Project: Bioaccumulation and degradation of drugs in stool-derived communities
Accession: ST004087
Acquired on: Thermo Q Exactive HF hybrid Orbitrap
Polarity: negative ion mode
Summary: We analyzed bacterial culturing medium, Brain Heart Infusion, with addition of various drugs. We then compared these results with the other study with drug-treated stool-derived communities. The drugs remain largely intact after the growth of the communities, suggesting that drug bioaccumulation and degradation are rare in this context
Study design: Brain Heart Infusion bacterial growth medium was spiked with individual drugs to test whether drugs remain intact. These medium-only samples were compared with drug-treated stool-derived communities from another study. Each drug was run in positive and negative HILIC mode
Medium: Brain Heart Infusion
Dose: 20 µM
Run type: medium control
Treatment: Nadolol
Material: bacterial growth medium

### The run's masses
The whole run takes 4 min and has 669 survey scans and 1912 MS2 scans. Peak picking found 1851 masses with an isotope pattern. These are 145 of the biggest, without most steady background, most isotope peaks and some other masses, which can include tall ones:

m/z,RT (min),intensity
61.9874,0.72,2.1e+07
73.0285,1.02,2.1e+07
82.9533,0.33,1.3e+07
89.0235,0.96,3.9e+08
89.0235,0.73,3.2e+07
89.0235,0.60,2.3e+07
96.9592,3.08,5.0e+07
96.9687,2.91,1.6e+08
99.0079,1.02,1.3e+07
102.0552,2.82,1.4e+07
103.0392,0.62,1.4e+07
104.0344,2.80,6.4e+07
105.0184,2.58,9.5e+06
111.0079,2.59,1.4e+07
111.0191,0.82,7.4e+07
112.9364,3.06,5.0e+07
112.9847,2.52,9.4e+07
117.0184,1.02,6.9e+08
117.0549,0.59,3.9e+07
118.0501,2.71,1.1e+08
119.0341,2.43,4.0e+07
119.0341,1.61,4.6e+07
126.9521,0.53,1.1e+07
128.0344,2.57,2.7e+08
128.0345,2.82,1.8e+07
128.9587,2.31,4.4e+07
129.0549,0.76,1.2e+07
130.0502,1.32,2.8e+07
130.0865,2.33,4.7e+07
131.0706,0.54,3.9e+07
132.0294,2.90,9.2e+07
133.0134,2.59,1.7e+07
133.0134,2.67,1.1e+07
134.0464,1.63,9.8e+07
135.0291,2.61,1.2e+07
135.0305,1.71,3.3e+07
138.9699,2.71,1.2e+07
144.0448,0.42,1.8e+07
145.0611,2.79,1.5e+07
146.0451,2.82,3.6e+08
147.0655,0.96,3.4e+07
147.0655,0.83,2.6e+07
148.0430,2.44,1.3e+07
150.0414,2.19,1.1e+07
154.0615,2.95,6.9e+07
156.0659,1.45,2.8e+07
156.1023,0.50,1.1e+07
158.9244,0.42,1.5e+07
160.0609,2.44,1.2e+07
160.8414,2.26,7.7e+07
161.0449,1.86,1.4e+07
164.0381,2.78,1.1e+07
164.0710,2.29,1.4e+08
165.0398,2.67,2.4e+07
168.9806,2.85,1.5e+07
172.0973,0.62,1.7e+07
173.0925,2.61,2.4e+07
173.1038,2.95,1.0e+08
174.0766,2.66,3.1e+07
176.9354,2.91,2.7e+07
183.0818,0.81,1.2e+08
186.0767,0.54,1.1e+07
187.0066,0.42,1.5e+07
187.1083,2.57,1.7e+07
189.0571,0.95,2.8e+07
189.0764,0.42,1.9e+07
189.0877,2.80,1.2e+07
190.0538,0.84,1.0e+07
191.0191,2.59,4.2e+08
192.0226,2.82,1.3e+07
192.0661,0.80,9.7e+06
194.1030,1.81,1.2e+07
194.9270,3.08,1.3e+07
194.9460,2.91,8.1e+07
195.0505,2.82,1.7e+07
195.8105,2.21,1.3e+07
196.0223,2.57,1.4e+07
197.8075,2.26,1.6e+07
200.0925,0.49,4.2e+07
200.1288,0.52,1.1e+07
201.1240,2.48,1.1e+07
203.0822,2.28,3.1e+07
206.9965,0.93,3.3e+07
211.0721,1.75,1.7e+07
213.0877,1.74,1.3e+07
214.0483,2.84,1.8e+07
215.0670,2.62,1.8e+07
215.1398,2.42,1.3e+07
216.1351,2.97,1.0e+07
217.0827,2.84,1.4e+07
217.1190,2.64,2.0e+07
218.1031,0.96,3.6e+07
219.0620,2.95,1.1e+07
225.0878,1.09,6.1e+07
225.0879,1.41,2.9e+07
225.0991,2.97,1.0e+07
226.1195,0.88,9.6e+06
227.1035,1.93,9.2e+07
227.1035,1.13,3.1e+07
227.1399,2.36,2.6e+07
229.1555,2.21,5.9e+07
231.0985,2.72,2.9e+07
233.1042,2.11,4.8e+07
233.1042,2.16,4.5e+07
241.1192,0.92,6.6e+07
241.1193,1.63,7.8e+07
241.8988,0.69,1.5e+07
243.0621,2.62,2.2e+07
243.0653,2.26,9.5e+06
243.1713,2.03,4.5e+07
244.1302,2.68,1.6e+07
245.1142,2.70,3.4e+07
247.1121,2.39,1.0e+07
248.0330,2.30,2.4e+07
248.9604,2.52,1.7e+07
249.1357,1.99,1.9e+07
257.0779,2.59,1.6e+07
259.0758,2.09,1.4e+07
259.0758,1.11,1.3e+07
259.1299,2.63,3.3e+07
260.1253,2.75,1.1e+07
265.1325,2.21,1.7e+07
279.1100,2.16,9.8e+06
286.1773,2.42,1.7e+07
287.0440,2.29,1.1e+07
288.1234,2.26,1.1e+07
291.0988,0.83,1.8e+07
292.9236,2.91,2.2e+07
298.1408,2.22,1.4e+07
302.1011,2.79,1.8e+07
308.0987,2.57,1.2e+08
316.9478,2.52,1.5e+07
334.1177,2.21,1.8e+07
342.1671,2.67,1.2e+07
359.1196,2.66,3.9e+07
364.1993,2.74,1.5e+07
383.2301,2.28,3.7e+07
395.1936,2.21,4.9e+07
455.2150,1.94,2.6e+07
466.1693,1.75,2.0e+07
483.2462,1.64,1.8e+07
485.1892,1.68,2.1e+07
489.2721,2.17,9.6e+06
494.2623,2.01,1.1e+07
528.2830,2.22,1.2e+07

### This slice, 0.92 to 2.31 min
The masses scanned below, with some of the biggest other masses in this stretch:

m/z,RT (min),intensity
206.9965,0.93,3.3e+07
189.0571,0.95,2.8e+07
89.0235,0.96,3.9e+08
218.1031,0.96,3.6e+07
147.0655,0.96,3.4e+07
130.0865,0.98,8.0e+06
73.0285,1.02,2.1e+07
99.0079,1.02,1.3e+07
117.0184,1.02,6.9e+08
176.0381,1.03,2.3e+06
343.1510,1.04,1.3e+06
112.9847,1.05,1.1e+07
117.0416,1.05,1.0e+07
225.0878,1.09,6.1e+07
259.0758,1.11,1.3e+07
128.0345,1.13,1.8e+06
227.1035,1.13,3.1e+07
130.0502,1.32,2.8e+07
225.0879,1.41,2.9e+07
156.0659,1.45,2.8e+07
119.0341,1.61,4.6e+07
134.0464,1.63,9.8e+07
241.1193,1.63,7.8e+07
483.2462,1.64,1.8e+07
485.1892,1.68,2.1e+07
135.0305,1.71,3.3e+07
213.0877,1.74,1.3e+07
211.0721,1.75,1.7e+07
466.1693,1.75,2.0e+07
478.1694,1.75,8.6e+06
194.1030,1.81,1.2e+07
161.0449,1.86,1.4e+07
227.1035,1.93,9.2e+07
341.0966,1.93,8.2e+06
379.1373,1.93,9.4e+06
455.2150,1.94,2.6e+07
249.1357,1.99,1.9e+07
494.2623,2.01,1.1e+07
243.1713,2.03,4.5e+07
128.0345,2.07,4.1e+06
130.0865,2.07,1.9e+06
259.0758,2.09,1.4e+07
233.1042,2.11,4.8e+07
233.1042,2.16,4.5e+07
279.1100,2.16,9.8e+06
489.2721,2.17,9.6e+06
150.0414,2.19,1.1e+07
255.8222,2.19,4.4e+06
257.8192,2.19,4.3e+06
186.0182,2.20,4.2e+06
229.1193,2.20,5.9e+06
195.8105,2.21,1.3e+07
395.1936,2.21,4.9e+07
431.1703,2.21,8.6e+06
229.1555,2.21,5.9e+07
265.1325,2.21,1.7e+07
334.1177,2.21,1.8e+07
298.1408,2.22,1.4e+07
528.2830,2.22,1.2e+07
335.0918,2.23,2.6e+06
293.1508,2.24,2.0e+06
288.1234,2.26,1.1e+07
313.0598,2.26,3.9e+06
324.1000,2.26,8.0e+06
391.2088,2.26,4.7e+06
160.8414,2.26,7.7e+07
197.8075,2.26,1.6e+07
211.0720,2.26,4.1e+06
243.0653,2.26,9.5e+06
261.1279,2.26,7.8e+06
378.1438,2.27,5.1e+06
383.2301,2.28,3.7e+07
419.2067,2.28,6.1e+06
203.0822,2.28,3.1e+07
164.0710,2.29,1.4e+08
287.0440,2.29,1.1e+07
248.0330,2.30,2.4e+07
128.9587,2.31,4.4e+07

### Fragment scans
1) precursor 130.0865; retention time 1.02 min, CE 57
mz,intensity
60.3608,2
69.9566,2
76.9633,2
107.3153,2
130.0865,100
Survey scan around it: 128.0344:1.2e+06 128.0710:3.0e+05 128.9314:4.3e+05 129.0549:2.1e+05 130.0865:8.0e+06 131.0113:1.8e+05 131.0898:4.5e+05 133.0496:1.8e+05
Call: Tentative composition C6H12NO2-. A better scan would help confirm this.

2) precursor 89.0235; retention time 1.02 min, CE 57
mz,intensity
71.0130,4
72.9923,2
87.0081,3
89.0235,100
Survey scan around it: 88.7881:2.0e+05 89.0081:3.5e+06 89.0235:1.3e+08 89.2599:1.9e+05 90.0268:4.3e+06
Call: Likely formula C3H6O3 ([M-H]-, ion C3H5O3-). A better scan would help confirm this.
Candidates for C3H6O3 [M-H]-, with the chance of each:
- Lactic acid, CC(O)C(=O)O 0.13
- Dihydroxyacetone, O=C(CO)CO 0.08
- 1-hydroperoxyprop-2-en-1-ol, C=CC(O)OO 0.03
- something else 0.76
Peaks:
- 89.0235 precursor
- 72.9923 C2HO3- (CH4 lost)
- 71.0130 C3H3O2- (H2O lost)

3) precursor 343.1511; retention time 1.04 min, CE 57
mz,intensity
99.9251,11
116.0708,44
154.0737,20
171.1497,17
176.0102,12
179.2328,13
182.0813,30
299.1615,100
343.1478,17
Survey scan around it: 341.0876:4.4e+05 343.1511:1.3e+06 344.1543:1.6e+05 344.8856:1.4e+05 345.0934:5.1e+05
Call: Tentative composition C15H23N2O7-.
Peaks:
- 343.1478 precursor
- 299.1615 C14H23N2O5- (CO2 lost)
- 182.0813 C9H12NO3-
- 171.1497 C9H19N2O-
- 116.0708 C5H10NO2-

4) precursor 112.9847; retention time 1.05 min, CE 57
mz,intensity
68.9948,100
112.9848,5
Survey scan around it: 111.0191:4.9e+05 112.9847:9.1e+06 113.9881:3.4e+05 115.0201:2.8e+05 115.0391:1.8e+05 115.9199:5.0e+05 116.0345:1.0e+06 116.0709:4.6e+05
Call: [M-H]- of C2HF3O2, probably Trifluoroacetic acid, O=C(O)C(F)(F)F. Likely class: Carboxylic acids and derivatives. A better scan would help confirm this.
Candidates for C2HF3O2 [M-H]-, with the chance of each:
- Trifluoroacetic acid, O=C(O)C(F)(F)F 0.76
- something else 0.24
Peaks:
- 112.9848 precursor
- 68.9948 CF3- (CO2 lost)

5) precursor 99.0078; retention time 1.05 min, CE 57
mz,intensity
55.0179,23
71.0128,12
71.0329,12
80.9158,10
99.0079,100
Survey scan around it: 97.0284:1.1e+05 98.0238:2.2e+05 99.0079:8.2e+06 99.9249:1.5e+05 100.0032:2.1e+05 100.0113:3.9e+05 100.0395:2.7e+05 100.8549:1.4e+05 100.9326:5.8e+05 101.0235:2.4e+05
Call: Likely formula C4H4O3 ([M-H]-, ion C4H3O3-).
Candidates for C4H4O3 [M-H]-, with the chance of each:
- Succinic anhydride, O=C1CCC(=O)O1 0.41
- 4-oxooxetane-2-carbaldehyde, O=CC1CC(=O)O1 0.04
- something else 0.55
Peaks:
- 99.0079 precursor
- 71.0128 C3H3O2- (CO lost)
- 55.0179 C3H3O- (CO2 lost)

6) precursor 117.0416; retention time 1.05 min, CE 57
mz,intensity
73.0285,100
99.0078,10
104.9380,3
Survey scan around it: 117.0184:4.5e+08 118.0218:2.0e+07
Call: Tentative composition C2H5N4O2-. A better scan would help confirm this. The spectrum may be mixed.
Candidates for C2H6N4O2 [M-H]-, with the chance of each:
- Biurea, NC(=O)NNC(N)=O 0.18
- something else 0.82

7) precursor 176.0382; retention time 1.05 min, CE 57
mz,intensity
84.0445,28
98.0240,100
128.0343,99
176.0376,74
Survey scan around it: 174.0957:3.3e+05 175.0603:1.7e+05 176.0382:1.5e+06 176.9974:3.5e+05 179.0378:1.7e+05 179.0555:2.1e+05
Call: [M-H]- of C6H11NO3S, probably N-formyl-l-methionine, CSCCC(NC=O)C(=O)O. Likely class: Carboxylic acids and derivatives.
Candidates for C6H11NO3S [M-H]-, with the chance of each:
- N-formyl-l-methionine, CSCCC(NC=O)C(=O)O 0.74
- something else 0.26
Peaks:
- 176.0376 precursor
- 128.0343 C5H6NO3- (CH4S lost)
- 98.0240 C4H4NO2- (C2H6OS lost)
- 84.0445 C4H6NO- (C2H4O2S lost)

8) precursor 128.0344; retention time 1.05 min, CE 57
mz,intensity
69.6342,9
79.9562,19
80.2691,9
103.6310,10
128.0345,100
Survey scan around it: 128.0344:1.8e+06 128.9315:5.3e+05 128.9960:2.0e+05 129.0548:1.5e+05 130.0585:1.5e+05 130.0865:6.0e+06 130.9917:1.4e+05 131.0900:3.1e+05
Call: Composition C5H6NO3-; not identified further. A better scan would help confirm this.

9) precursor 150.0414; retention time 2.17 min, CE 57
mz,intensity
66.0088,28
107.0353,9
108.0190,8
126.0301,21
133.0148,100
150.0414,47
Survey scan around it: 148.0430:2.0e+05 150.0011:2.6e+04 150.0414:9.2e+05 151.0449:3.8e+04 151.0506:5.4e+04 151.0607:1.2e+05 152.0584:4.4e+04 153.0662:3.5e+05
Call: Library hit: guanine; C5H5N5O; [M-H]-; Nc1nc2nc[nH]c2c(=O)[nH]1. Compound class: Organoheterocyclic compounds > Imidazopyrimidines.
Peaks:
- 150.0414 precursor
- 108.0190 C4H2N3O- (CH2N2 lost)
- 107.0353 C4H3N4- (HNCO lost)

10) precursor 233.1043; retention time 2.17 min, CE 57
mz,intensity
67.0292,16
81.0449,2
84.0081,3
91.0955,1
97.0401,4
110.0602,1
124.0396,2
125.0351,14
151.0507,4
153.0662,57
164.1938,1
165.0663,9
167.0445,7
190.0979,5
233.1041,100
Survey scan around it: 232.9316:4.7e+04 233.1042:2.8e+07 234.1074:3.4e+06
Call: Putatively Cyclo(his-pro) (C11H14N4O2, [M-H]-): O=C1NC(Cc2cnc[nH]2)C(=O)N2CCCC12 Stereochemistry is not determined. Compound class: Organic acids and derivatives > Carboxylic acids and derivatives.
Peaks:
- 233.1041 precursor
- 190.0979 C10H12N3O- (HNCO lost)
- 165.0663 C8H9N2O2- (*CC1NC(=O)C2CCCN2C1=O)
- 153.0662 C7H9N2O2- (*C1NC(=O)C2CCCN2C1=O)
- 151.0507 C7H7N2O2- (*C1NC(=O)C2CCCN2C1=O)
- 125.0351 C5H5N2O2-
- 124.0396 C6H6NO2-
- 97.0401 C4H5N2O-
- 84.0081 C3H2NO2-
- 81.0449 C4H5N2- (*Cc1cnc[nH]1)
- 67.0292 C3H3N2-

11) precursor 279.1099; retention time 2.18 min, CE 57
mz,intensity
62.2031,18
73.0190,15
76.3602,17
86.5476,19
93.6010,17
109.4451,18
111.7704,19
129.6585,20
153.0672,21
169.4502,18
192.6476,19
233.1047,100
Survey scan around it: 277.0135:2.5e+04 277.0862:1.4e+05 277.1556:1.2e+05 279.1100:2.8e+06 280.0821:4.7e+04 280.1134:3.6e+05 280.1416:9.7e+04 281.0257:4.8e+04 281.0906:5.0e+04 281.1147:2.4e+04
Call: Appears at about the same time as scan 10, and the two masses fit one molecule, C11H14N4O2, as [M-H]- there and [M+HCOO]- here. The ion is then C12H15N4O4-.

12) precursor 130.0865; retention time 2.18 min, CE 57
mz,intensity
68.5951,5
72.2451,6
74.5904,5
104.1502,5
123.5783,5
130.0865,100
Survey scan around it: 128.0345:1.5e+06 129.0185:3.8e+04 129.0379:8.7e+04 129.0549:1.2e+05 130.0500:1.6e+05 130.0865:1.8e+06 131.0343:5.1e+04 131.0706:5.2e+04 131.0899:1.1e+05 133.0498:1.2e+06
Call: Tentative composition C6H12NO2-. A better scan would help confirm this.

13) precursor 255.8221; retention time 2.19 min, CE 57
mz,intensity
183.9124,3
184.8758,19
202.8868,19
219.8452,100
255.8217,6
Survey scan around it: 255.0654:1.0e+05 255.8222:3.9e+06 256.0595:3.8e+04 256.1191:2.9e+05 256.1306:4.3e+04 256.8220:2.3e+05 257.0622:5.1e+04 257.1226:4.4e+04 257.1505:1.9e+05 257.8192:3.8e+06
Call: Reads as inorganic or metal-containing ion.

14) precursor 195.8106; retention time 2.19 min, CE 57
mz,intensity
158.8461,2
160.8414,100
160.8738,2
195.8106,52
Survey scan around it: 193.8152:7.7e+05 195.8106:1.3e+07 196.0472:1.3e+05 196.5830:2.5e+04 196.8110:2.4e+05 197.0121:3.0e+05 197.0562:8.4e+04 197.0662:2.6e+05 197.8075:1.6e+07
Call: Reads as inorganic or metal-containing ion. A better scan would help confirm this.

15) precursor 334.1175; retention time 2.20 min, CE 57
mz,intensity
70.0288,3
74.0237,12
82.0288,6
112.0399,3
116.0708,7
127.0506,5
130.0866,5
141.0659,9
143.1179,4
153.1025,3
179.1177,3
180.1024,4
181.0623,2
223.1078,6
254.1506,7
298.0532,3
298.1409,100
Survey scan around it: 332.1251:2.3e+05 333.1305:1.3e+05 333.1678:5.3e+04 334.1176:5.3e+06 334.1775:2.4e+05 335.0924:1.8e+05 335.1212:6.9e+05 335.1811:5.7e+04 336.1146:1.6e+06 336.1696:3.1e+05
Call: Likely formula C13H21N3O5 ([M+Cl]-, ion C13H21ClN3O5-).
Candidates for C13H21N3O5 [M+Cl]-, with the chance of each:
- CC(C)CC(NC(=O)C1CCC(=O)N1)C(=O)NCC(=O)O (in silico) 0.14
- CCC(C)C(NC(=O)C1CCC(=O)N1)C(=O)NCC(=O)O (in silico) 0.05
- something else 0.81
Peaks:
- 298.1409 C13H20N3O5- (HCl lost)
- 254.1506 C12H20N3O3- (CHClO2 lost)
- 180.1024 C10H14NO2-
- 141.0659 C6H9N2O2-
- 130.0866 C6H12NO2-
- 127.0506 C5H7N2O2-
- 116.0708 C5H10NO2-
- 82.0288 C4H4NO-
- 74.0237 C2H4NO2-

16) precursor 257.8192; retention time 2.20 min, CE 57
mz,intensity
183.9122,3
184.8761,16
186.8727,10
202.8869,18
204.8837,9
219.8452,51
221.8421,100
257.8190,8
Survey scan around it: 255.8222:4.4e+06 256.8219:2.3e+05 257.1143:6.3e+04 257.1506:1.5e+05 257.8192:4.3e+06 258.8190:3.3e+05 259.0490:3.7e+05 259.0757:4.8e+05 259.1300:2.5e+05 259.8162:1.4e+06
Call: Reads as inorganic or metal-containing ion.

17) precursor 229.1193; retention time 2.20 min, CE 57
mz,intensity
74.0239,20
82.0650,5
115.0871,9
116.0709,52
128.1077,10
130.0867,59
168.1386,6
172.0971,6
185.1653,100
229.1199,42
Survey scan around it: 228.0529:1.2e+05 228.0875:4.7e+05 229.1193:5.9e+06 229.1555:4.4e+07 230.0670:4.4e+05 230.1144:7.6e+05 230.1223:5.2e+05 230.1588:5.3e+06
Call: Tentative composition C10H17N2O4-. Likely class: Carboxylic acids and derivatives. The spectrum may be mixed.
Peaks:
- 229.1199 precursor
- 172.0971 C8H14NO3- (C2H3NO lost)
- 130.0867 C6H12NO2- (C4H5NO2 lost)
- 128.1077 C7H14NO-
- 116.0709 C5H10NO2-
- 115.0871 C5H11N2O-
- 82.0650 C5H8N-
- 74.0239 C2H4NO2-

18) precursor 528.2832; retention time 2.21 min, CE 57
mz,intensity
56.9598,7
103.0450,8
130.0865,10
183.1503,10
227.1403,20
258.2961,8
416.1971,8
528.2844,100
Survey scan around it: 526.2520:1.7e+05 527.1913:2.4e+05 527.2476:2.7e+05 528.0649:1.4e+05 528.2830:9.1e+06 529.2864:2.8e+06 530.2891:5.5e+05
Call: Tentative composition C27H38N5O6-.
Candidates for C27H39N5O6 [M-H]-, with the chance of each:
- CCC(C)C(NC(=O)C1CCCN1C(=O)C(Cc1ccccc1)NC(=O)C1CCCN1C(=O)CN)C(=O)O 0.34
- CCC(C)C(NC(=O)C1CCCN1C(=O)CNC(=O)C1CCCN1C(=O)C(N)Cc1ccccc1)C(=O)O 0.07
- CC(C)CC(NC(=O)C1CCCN1C(=O)C(Cc1ccccc1)NC(=O)C1CCCN1C(=O)CN)C(=O)O 0.03
- something else 0.56
Peaks:
- 528.2844 precursor
- 416.1971 C25H26N3O3-
- 183.1503 C10H19N2O-
- 130.0865 C6H12NO2-

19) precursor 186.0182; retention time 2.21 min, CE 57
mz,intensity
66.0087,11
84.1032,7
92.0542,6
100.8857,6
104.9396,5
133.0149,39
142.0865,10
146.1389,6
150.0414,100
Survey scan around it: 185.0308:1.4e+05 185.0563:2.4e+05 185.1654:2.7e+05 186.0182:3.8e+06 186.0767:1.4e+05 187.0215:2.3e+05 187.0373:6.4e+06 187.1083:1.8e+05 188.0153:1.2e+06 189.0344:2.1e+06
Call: Comes out with scan 9, and together they fit one molecule, C5H5N5O, as [M-H]- there and [M+Cl]- here. [M+Cl]- of C5H5N5O, probably guanine, Nc1nc(O)c2[nH]cnc2n1.
Candidates for C5H5N5O [M+Cl]-, with the chance of each:
- guanine, Nc1nc(O)c2[nH]cnc2n1 0.85
- something else 0.15
Peaks:
- 150.0414 C5H4N5O- (HCl lost)

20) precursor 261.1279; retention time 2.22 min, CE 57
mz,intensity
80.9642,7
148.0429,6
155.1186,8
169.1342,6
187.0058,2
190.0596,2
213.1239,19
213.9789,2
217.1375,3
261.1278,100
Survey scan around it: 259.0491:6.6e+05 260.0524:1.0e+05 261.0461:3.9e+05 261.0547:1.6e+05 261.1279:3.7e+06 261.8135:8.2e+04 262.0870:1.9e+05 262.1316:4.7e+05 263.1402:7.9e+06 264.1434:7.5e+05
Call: Tentatively Leu-met, CSCCC(NC(=O)C(N)CC(C)C)C(=O)O or a related isomer (C11H22N2O3S, [M-H]-). Likely class: Carboxylic acids and derivatives.
Candidates for C11H22N2O3S [M-H]-, with the chance of each:
- H-Ile-Met-OH, CCC(C)C(N)C(=O)NC(CCSC)C(=O)O 0.18
- Leu-met, CSCCC(NC(=O)C(N)CC(C)C)C(=O)O 0.18
- something else 0.64
Peaks:
- 261.1278 precursor
- 217.1375 C10H21N2OS- (CO2 lost)
- 213.1239 C10H17N2O3- (CH4S lost)
- 169.1342 C9H17N2O- (C2H4O2S lost)
- 155.1186 C8H15N2O-
- 148.0429 C5H10NO2S-
- 80.9642 HO3S-

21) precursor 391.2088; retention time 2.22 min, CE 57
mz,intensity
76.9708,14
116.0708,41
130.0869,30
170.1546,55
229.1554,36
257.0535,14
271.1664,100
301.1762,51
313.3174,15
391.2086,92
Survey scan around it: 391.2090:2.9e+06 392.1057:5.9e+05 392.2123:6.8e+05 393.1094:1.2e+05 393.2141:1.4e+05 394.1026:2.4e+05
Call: Precursor loses C6H10O5 to 229.1554. Formula candidates: C17H31N2O8- 0.39. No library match.

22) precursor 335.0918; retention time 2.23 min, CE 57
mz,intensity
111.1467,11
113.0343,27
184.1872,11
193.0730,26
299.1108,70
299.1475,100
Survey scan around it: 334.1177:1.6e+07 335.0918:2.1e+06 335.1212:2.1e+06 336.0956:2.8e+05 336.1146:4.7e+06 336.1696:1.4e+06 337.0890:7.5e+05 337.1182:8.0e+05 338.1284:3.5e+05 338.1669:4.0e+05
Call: Tentative composition C15H16ClN4O3-. The spectrum may be mixed.

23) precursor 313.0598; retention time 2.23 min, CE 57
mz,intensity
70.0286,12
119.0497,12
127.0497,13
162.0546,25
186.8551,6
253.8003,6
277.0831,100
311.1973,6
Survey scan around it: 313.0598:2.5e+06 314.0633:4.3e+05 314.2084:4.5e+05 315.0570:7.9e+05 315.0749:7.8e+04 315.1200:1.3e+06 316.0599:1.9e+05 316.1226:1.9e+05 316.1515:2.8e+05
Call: Likely formula C13H14N2O5 ([M+Cl]-, ion C13H14ClN2O5-). Likely class: Carboxylic acids and derivatives. Another ion of the same compound would help confirm this.
Peaks:
- 277.0831 C13H13N2O5- (HCl lost)
- 162.0546 C9H8NO2-
- 127.0497 C5H7N2O2-
- 119.0497 C8H7O-
- 70.0286 C3H4NO-

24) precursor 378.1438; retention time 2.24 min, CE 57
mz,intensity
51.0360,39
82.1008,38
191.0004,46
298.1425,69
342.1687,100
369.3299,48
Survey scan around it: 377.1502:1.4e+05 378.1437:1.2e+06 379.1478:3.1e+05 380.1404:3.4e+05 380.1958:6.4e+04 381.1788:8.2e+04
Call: Composition C15H25ClN3O6-; not identified further. Another ion of the same compound would help confirm this.

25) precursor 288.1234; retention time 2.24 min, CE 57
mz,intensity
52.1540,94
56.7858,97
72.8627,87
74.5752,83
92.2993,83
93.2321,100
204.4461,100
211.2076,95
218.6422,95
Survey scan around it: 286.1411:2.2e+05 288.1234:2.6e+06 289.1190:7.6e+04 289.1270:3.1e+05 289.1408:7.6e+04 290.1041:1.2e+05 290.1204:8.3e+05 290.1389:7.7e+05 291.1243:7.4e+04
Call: Composition C11H19ClN5O2-; not identified further. Another ion of the same compound would help confirm this. Much of the strong signal is not assigned to this ion.

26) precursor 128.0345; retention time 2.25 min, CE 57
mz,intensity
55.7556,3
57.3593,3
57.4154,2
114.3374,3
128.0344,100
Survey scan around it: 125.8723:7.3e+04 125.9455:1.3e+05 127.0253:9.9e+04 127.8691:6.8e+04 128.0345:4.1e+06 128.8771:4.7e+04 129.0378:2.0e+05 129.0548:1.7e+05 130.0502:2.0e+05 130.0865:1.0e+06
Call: Tentative composition C5H6NO3-. Possibly formed in the source.

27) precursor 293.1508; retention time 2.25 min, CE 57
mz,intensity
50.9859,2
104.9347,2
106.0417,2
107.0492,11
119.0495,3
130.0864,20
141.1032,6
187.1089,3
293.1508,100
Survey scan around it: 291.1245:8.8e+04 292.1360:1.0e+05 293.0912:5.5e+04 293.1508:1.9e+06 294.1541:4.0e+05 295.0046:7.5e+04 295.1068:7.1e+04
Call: Tentatively H-Tyr-Leu-OH, CC(C)CC(NC(=O)C(N)Cc1ccc(O)cc1)C(=O)O or a related isomer (C15H22N2O4, [M-H]-). Likely class: Carboxylic acids and derivatives.
Peaks:
- 293.1508 precursor
- 187.1089 C8H15N2O3-
- 141.1032 C7H13N2O-
- 130.0864 C6H12NO2-
- 119.0495 C8H7O-
- 107.0492 C7H7O-

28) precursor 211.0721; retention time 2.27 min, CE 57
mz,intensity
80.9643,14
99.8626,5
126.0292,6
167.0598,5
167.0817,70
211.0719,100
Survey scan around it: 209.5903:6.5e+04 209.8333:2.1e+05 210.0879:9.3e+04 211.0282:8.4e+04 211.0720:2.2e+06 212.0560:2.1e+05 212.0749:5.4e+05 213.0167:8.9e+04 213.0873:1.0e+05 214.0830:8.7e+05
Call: Likely formula C9H12N2O4 ([M-H]-, ion C9H11N2O4-). A better scan would help confirm this.
Peaks:
- 211.0719 precursor
- 167.0817 C8H11N2O2- (CO2 lost)

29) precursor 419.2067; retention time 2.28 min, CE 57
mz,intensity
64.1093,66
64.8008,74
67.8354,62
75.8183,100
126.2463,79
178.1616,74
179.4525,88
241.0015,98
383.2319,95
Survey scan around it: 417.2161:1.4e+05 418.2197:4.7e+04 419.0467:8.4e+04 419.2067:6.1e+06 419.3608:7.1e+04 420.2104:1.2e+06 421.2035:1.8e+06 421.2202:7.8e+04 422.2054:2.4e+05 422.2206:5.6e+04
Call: Composition C18H32ClN4O5-; not identified further. Another ion of the same compound would help confirm this. Much of the strong signal is not assigned to this ion.

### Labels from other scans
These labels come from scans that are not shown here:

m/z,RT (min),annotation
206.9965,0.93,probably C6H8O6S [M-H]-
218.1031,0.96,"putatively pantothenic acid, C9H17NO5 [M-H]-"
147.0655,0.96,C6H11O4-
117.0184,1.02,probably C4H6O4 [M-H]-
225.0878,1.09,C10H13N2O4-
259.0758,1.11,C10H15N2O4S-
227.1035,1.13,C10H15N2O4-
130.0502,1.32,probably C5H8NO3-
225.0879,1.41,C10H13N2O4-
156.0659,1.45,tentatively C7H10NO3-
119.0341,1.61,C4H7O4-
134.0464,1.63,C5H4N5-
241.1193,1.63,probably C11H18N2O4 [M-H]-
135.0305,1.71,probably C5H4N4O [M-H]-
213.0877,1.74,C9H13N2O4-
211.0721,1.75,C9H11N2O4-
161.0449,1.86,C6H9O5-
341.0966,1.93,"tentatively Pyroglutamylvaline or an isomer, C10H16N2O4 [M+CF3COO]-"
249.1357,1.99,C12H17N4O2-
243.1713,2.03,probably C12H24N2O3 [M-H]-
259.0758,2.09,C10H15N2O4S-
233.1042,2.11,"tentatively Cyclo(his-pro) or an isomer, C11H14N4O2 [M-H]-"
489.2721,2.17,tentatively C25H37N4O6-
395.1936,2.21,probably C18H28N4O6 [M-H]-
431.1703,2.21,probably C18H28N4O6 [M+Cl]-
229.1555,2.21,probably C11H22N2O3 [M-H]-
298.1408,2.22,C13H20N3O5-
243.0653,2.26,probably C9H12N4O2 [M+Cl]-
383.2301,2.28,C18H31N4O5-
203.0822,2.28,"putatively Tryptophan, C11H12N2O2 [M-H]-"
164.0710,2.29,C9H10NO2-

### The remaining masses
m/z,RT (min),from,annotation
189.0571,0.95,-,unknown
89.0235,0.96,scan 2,probably C3H6O3 [M-H]-
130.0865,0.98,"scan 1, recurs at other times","tentatively C6H12NO2- (perhaps background, or a peak's tail)"
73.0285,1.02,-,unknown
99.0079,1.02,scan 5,probably C4H4O3 [M-H]-
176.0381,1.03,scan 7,"likely N-formyl-l-methionine, C6H11NO3S [M-H]-"
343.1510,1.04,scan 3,tentatively C15H23N2O7-
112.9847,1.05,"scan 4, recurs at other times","likely Trifluoroacetic acid, C2HF3O2 [M-H]-, usually a lab contaminant (perhaps background, or a peak's tail)"
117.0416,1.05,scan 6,tentatively C2H5N4O2- (the spectrum may be mixed)
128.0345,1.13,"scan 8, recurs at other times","probably C5H6NO3- (perhaps background, or a peak's tail)"
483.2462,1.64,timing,probably [2M-H]- of the molecule that gives 241.1193 (C11H18N2O4)
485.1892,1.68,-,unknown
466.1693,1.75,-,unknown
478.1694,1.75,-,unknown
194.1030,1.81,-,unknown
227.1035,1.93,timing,probably [M-H]- of the molecule that gives 341.0966 (tentatively Pyroglutamylvaline or an isomer)
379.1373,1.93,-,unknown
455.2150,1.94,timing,probably [2M-H]- of the molecule that gives 341.0966 (tentatively Pyroglutamylvaline or an isomer)
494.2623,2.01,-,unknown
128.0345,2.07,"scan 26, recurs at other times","tentatively C5H6NO3- (perhaps background, or a peak's tail)"
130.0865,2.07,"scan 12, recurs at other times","tentatively C6H12NO2- (perhaps background, or a peak's tail)"
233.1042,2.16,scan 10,"putatively Cyclo(his-pro), C11H14N4O2 [M-H]-"
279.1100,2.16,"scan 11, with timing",probably [M+HCOO]- of the molecule that gives 233.1042 (putatively Cyclo(his-pro))
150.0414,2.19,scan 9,"putatively guanine, C5H5N5O [M-H]-"
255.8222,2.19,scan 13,probably an inorganic or metal-containing ion
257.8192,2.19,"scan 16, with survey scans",probably an isotope peak of 255.8222
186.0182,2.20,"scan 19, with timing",probably [M+Cl]- of the molecule that gives 150.0414 (putatively guanine)
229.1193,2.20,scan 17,tentatively C10H17N2O4- (the spectrum may be mixed)
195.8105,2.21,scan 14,probably an inorganic or metal-containing ion
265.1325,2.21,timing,probably [M+Cl]- of the molecule that gives 229.1555 (C11H22N2O3)
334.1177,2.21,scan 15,probably C13H21N3O5 [M+Cl]-
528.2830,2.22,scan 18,tentatively C27H38N5O6-
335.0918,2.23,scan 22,tentatively C15H16ClN4O3- (the spectrum may be mixed)
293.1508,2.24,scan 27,"tentatively H-Tyr-Leu-OH or an isomer, C15H22N2O4 [M-H]-"
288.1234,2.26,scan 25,probably C11H19ClN5O2- (the spectrum may be mixed)
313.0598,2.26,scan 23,probably C13H14N2O5 [M+Cl]-
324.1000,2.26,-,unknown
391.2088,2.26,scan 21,unknown
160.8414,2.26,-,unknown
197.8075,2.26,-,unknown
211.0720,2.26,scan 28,probably C9H12N2O4 [M-H]-
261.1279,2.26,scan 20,"tentatively Leu-met or an isomer, C11H22N2O3S [M-H]-"
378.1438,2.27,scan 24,probably C15H25ClN3O6-
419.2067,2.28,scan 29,probably C18H32ClN4O5- (the spectrum may be mixed)
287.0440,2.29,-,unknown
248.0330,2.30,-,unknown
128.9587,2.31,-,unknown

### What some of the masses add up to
- At 1.63 min, 2 masses probably come from one molecule, C11H18N2O4: 241.1193 [M-H]- and 483.2462 [2M-H]-.
- At 1.93 min, 3 masses probably come from one molecule, tentatively Pyroglutamylvaline or an isomer (C10H16N2O4): 341.0966 [M+CF3COO]-, 227.1035 [M-H]- and 455.2150 [2M-H]-.
- At 2.16 min, 2 masses probably come from one molecule, putatively Cyclo(his-pro) (C11H14N4O2): 233.1042 [M-H]- and 279.1100 [M+HCOO]-.
- At 2.19 min, 2 masses probably come from one molecule, putatively guanine (C5H5N5O): 150.0414 [M-H]- and 186.0182 [M+Cl]-.
- At 2.21 min, 2 masses probably come from one molecule, C11H22N2O3: 229.1555 [M-H]- and 265.1325 [M+Cl]-.